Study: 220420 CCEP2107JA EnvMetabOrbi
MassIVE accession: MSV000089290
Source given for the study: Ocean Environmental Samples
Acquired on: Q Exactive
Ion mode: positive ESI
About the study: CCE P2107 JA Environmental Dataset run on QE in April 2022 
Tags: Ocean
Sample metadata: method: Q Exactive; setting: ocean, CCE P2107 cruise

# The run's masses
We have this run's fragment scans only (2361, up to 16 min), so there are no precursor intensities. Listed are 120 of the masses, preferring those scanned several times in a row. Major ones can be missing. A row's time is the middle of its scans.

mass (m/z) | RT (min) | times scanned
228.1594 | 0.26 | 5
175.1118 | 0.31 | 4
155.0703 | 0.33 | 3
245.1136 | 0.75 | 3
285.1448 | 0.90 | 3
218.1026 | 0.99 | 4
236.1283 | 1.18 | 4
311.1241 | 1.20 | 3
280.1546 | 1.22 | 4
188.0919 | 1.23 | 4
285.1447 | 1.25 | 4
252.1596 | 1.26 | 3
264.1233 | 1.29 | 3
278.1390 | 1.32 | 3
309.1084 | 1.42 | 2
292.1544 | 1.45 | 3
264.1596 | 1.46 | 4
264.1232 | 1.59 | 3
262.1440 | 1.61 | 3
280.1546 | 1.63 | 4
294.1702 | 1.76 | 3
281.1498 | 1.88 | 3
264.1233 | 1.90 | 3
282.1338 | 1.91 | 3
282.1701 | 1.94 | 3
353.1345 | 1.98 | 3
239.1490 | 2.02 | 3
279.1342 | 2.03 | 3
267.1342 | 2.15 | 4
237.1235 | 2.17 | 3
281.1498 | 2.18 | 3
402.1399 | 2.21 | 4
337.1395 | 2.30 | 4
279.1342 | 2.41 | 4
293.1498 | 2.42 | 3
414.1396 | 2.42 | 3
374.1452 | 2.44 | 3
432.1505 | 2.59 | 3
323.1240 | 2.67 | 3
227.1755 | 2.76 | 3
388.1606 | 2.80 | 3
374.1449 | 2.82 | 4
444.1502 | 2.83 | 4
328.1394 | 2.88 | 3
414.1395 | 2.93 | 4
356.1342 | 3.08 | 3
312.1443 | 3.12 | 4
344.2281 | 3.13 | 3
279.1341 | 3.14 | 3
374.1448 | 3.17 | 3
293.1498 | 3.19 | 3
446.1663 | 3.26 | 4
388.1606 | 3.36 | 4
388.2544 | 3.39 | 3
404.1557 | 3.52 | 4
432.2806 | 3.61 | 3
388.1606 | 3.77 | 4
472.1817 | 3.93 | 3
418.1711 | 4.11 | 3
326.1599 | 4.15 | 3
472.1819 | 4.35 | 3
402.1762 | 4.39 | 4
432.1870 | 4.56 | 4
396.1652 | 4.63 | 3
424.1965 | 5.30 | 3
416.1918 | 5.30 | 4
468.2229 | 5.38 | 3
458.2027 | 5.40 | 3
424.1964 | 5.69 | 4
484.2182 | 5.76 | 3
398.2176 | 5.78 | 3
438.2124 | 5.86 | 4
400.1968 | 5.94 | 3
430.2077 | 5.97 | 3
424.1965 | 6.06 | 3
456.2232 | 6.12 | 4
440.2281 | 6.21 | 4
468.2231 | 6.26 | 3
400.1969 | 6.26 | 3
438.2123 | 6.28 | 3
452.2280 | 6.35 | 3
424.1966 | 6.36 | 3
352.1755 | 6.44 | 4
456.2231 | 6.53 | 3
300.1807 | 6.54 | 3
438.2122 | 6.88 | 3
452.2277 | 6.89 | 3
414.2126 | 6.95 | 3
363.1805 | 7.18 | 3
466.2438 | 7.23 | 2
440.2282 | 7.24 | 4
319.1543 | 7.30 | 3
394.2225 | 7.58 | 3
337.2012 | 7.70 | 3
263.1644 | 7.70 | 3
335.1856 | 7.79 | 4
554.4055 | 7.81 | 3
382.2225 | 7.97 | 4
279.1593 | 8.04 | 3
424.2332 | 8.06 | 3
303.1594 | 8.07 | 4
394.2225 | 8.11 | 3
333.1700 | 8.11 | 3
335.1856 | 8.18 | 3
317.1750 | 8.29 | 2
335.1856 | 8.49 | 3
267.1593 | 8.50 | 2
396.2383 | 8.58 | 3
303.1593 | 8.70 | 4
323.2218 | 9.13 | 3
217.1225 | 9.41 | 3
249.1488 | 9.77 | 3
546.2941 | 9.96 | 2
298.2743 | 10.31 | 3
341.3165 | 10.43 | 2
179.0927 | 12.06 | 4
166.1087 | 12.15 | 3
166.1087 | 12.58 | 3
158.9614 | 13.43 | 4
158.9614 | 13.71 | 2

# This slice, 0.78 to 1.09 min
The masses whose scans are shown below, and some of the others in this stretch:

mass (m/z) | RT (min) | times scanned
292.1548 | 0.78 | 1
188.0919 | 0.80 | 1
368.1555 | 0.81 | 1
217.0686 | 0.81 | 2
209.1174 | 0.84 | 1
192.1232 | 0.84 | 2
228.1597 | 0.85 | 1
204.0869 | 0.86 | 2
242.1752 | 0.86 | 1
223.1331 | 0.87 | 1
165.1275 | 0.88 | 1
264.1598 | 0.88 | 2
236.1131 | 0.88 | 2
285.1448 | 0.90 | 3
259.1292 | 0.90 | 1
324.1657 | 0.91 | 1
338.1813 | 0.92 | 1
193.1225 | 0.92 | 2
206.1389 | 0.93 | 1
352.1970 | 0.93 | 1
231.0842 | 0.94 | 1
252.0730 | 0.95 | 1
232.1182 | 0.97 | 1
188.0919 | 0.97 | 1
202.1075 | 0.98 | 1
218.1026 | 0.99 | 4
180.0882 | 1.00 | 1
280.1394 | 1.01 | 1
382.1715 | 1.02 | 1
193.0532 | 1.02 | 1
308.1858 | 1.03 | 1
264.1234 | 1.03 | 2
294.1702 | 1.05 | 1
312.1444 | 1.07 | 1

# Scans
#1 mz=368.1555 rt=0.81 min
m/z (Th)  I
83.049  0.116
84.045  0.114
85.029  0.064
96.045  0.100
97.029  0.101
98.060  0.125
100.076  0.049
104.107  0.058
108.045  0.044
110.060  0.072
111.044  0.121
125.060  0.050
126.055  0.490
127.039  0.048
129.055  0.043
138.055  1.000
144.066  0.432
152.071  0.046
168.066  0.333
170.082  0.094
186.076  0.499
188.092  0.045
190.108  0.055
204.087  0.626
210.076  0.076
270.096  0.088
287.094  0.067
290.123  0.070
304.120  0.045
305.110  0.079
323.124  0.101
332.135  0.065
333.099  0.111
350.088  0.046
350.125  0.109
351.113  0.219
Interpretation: [M+H]+ of C14H25NO10; a weak lead is CC(=O)NC1C(OC2OC(C)C(O)C(O)C2O)OC(CO)C(O)C1O or something close to it. (p = 0.50)

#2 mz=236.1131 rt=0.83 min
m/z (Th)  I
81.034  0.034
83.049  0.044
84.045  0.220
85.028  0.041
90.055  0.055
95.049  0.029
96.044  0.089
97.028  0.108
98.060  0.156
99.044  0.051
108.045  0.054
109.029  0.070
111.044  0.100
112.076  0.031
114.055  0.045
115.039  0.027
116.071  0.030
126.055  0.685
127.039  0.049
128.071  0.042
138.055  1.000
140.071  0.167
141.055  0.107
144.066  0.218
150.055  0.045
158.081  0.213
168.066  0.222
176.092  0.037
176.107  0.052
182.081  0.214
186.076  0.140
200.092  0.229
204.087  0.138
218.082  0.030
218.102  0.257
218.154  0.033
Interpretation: Mass differences fit H2O to 218.102, CH4O to 204.087, 2 H2O to 200.092, 3 H2O to 182.081. [M+H]+ of C9H17NO6; probably Methyl 2-acetamido-2-deoxy-glucopyranoside, COC1OC(CO)C(O)C(O)C1NC(C)=O or a near isomer. (p = 0.77)

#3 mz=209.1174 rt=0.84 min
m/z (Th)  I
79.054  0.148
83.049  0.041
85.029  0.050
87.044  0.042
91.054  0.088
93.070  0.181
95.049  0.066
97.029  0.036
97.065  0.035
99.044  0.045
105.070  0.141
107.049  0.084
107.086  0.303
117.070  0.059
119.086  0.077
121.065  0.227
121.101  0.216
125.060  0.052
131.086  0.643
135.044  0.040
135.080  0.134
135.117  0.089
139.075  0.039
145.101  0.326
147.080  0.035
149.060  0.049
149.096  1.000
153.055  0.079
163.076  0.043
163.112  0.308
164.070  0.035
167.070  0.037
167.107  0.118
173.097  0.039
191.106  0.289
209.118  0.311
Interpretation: Mass differences fit H2O to 191.106, C2H2O to 167.107, CH2O2 to 163.112, C2H4O2 to 149.096. [M+H-H2O]+ of C12H18O4; a weak lead is 12-hydroxyjasmonic acid, O=C(O)CC1CCC(=O)C1CC=CCCO or something close to it. (p = 0.64).
Ranked candidates for C12H18O4 [M+H-H2O]+: 12-hydroxyjasmonic acid, O=C(O)CC1CCC(=O)C1CC=CCCO: 11%; 4'-hydroxyjasmonic acid, CC(O)C=CCC1C(=O)CCC1CC(=O)O: 6%; not listed: 83%

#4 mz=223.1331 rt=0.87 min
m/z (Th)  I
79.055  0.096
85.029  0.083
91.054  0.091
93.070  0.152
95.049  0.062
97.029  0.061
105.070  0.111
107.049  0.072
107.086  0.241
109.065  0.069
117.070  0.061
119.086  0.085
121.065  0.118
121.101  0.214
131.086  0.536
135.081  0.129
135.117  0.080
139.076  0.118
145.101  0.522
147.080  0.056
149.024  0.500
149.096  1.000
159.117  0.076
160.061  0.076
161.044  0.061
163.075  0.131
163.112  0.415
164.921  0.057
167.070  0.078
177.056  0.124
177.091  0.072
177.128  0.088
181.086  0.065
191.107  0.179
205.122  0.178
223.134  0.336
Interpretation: The ion is C13H19O3+. (p = 1.00)

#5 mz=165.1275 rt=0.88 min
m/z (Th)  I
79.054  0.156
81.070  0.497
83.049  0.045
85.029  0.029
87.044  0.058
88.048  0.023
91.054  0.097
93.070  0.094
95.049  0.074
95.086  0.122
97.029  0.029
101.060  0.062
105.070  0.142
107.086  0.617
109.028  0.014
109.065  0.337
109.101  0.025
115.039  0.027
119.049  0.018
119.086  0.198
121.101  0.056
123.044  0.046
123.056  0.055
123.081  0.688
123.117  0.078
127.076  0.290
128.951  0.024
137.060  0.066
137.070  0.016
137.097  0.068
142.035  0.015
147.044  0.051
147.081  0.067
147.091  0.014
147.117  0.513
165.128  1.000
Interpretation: The ion is C11H17O+. (p = 1.00).
Ranked candidates for C11H16O [M+H]+: Jasmone, CCC=CCC1=C(C)CCC1=O: 16%; not listed: 84%

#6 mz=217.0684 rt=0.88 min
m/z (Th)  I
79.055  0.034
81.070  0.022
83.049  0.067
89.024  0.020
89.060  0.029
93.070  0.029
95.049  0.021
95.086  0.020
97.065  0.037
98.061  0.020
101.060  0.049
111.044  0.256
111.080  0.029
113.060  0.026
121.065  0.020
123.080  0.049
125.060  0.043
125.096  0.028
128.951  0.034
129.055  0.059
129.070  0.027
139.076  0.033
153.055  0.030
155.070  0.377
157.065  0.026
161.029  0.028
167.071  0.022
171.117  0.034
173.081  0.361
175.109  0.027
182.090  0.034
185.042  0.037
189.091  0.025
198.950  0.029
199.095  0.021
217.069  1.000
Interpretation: C7H14NaO6+; most likely C7H14O6 as [M+Na]+. No structure assigned.

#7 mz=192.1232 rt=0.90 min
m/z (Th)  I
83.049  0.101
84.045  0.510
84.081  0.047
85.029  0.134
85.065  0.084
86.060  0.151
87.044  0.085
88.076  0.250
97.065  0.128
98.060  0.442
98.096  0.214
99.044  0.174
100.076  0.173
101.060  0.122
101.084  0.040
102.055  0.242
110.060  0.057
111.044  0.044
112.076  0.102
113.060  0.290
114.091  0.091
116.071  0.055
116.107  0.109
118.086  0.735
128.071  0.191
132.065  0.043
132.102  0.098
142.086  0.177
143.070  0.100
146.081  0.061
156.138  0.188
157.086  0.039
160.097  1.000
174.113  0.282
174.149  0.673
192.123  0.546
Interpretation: Mass differences fit H2O to 174.113, CH4O to 160.097, C3H9NO2 to 101.060. C8H18NO4+; most likely C8H17NO4 as [M+H]+. No structure assigned. (p = 0.90)

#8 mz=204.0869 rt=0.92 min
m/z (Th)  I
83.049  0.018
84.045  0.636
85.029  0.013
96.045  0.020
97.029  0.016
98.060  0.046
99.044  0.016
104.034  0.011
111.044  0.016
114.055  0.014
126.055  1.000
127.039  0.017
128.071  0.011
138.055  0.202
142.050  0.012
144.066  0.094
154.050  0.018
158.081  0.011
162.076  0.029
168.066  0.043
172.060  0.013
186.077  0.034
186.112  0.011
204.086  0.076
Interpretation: The ion is C8H14NO5+. (p = 1.00) Likely class: Organooxygen compounds.

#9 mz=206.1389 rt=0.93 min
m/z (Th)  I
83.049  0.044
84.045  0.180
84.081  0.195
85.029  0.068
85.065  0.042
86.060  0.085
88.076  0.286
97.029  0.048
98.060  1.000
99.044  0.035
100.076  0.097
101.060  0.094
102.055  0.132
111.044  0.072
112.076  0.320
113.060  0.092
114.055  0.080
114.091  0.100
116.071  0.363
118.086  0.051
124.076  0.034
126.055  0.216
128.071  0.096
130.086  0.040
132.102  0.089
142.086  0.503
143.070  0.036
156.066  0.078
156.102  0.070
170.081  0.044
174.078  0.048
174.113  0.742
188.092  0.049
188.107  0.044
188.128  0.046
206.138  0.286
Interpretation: The ion is C9H20NO4+. (p = 0.94)

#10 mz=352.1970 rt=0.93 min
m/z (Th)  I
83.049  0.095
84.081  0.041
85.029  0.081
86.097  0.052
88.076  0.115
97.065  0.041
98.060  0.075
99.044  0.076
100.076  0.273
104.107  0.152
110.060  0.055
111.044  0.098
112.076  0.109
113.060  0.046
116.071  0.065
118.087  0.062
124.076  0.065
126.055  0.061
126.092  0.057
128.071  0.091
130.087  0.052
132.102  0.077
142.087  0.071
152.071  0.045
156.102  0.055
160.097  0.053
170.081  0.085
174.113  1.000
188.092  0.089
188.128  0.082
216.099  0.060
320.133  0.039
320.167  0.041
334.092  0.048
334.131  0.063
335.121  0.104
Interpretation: The ion is C15H30NO8+. (p = 1.00)

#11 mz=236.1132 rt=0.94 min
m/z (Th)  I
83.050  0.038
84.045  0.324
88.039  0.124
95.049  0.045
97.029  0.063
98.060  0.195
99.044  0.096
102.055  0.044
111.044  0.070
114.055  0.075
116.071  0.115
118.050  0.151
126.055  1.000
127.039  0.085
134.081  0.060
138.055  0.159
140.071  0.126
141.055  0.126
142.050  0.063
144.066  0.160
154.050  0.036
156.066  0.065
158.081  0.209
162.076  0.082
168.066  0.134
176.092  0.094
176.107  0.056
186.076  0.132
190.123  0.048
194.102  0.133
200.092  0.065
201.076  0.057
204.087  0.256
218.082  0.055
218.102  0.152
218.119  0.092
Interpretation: C9H18NO6+; most likely C9H17NO6 as [M+H]+. No structure assigned. (p = 0.94)

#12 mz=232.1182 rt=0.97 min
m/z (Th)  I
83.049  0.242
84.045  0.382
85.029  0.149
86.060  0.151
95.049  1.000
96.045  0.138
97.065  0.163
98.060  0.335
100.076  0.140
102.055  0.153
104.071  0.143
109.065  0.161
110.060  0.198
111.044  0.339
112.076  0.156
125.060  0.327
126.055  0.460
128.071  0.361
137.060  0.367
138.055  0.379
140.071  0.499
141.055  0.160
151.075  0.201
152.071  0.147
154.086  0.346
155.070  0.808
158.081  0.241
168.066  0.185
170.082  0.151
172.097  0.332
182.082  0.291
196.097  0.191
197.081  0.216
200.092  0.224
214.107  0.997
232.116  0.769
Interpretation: The ion is C10H18NO5+. (p = 1.00)

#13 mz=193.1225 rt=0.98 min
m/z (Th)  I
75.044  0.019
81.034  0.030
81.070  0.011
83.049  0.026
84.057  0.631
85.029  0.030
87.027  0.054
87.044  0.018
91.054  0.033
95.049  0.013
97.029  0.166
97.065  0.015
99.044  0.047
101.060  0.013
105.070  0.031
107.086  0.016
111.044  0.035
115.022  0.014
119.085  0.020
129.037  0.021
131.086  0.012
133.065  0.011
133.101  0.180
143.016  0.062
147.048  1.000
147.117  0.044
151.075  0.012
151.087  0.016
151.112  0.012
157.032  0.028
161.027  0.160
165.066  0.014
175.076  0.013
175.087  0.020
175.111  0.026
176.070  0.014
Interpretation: The ion is C12H17O2+. Possibly formed in the source.

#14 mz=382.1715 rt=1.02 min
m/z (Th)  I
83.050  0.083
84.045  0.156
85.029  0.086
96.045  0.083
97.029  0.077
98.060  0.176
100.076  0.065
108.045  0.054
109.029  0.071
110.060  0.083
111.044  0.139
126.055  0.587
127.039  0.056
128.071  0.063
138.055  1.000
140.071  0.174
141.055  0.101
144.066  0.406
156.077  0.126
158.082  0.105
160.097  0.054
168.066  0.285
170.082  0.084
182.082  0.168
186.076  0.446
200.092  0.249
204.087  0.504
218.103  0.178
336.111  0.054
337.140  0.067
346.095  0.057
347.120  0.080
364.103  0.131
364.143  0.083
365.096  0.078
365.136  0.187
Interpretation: C15H28NO10+; most likely C15H27NO10 as [M+H]+. No structure assigned. (p = 0.95)

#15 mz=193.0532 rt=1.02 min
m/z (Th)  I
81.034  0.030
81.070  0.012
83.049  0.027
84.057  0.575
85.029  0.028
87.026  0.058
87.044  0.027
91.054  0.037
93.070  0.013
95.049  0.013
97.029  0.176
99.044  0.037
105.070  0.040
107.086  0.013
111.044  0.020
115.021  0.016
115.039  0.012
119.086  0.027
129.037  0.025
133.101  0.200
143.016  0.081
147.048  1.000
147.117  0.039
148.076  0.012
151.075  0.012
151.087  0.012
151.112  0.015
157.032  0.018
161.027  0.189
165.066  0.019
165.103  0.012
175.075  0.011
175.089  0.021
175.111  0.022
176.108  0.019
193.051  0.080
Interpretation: C7H13O4S+; most likely C7H12O4S as [M+H]+. No structure assigned. (p = 0.92)

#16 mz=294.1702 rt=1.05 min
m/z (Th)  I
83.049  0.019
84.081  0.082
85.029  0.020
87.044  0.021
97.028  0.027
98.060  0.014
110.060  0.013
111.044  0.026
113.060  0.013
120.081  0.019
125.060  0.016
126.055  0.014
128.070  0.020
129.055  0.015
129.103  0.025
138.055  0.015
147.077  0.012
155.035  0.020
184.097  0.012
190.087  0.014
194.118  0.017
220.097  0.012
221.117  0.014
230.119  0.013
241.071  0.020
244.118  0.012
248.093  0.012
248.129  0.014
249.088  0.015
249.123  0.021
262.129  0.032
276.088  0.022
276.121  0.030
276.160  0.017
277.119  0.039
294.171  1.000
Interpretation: Mass differences fit H2O to 276.160, C2H6O to 248.129. Tentative composition C16H24NO4+. (p = 0.80)

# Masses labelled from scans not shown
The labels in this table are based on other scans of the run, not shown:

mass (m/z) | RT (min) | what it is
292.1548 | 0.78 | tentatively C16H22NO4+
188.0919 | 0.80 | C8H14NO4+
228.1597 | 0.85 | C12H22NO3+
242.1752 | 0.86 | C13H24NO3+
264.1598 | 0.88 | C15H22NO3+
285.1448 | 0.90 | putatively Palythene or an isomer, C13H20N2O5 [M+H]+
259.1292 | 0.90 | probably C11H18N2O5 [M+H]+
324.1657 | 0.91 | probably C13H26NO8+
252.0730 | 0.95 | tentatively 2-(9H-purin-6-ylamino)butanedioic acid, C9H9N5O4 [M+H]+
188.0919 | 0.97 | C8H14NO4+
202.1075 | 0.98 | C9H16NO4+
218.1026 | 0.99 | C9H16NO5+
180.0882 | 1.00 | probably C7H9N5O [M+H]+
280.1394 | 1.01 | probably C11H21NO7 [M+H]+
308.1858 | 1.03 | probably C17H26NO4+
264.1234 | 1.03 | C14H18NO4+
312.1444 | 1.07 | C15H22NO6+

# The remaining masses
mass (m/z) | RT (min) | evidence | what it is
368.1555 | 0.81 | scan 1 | tentatively CC(=O)NC1C(OC2OC(C)C(O)C(O)C2O)OC(CO)C(O)C1O or an isomer, C14H25NO10 [M+H]+
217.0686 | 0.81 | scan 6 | probably C7H14O6 [M+Na]+
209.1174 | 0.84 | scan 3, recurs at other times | tentatively 12-hydroxyjasmonic acid or an isomer, C12H18O4 [M+H-H2O]+ (perhaps background, or a peak's tail)
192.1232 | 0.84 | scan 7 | probably C8H17NO4 [M+H]+
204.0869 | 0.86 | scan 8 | C8H14NO5+
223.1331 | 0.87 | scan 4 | C13H19O3+
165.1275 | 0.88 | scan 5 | C11H17O+
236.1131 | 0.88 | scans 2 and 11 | likely Methyl 2-acetamido-2-deoxy-glucopyranoside or an isomer, C9H17NO6 [M+H]+
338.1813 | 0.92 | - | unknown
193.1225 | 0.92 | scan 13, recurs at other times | probably C12H17O2+ (perhaps background, or a peak's tail)
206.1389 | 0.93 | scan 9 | C9H20NO4+
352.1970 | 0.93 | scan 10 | C15H30NO8+
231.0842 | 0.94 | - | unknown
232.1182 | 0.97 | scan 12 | C10H18NO5+
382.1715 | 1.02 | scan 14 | probably C15H27NO10 [M+H]+
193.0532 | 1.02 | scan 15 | probably C7H12O4S [M+H]+
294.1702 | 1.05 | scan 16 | tentatively C16H24NO4+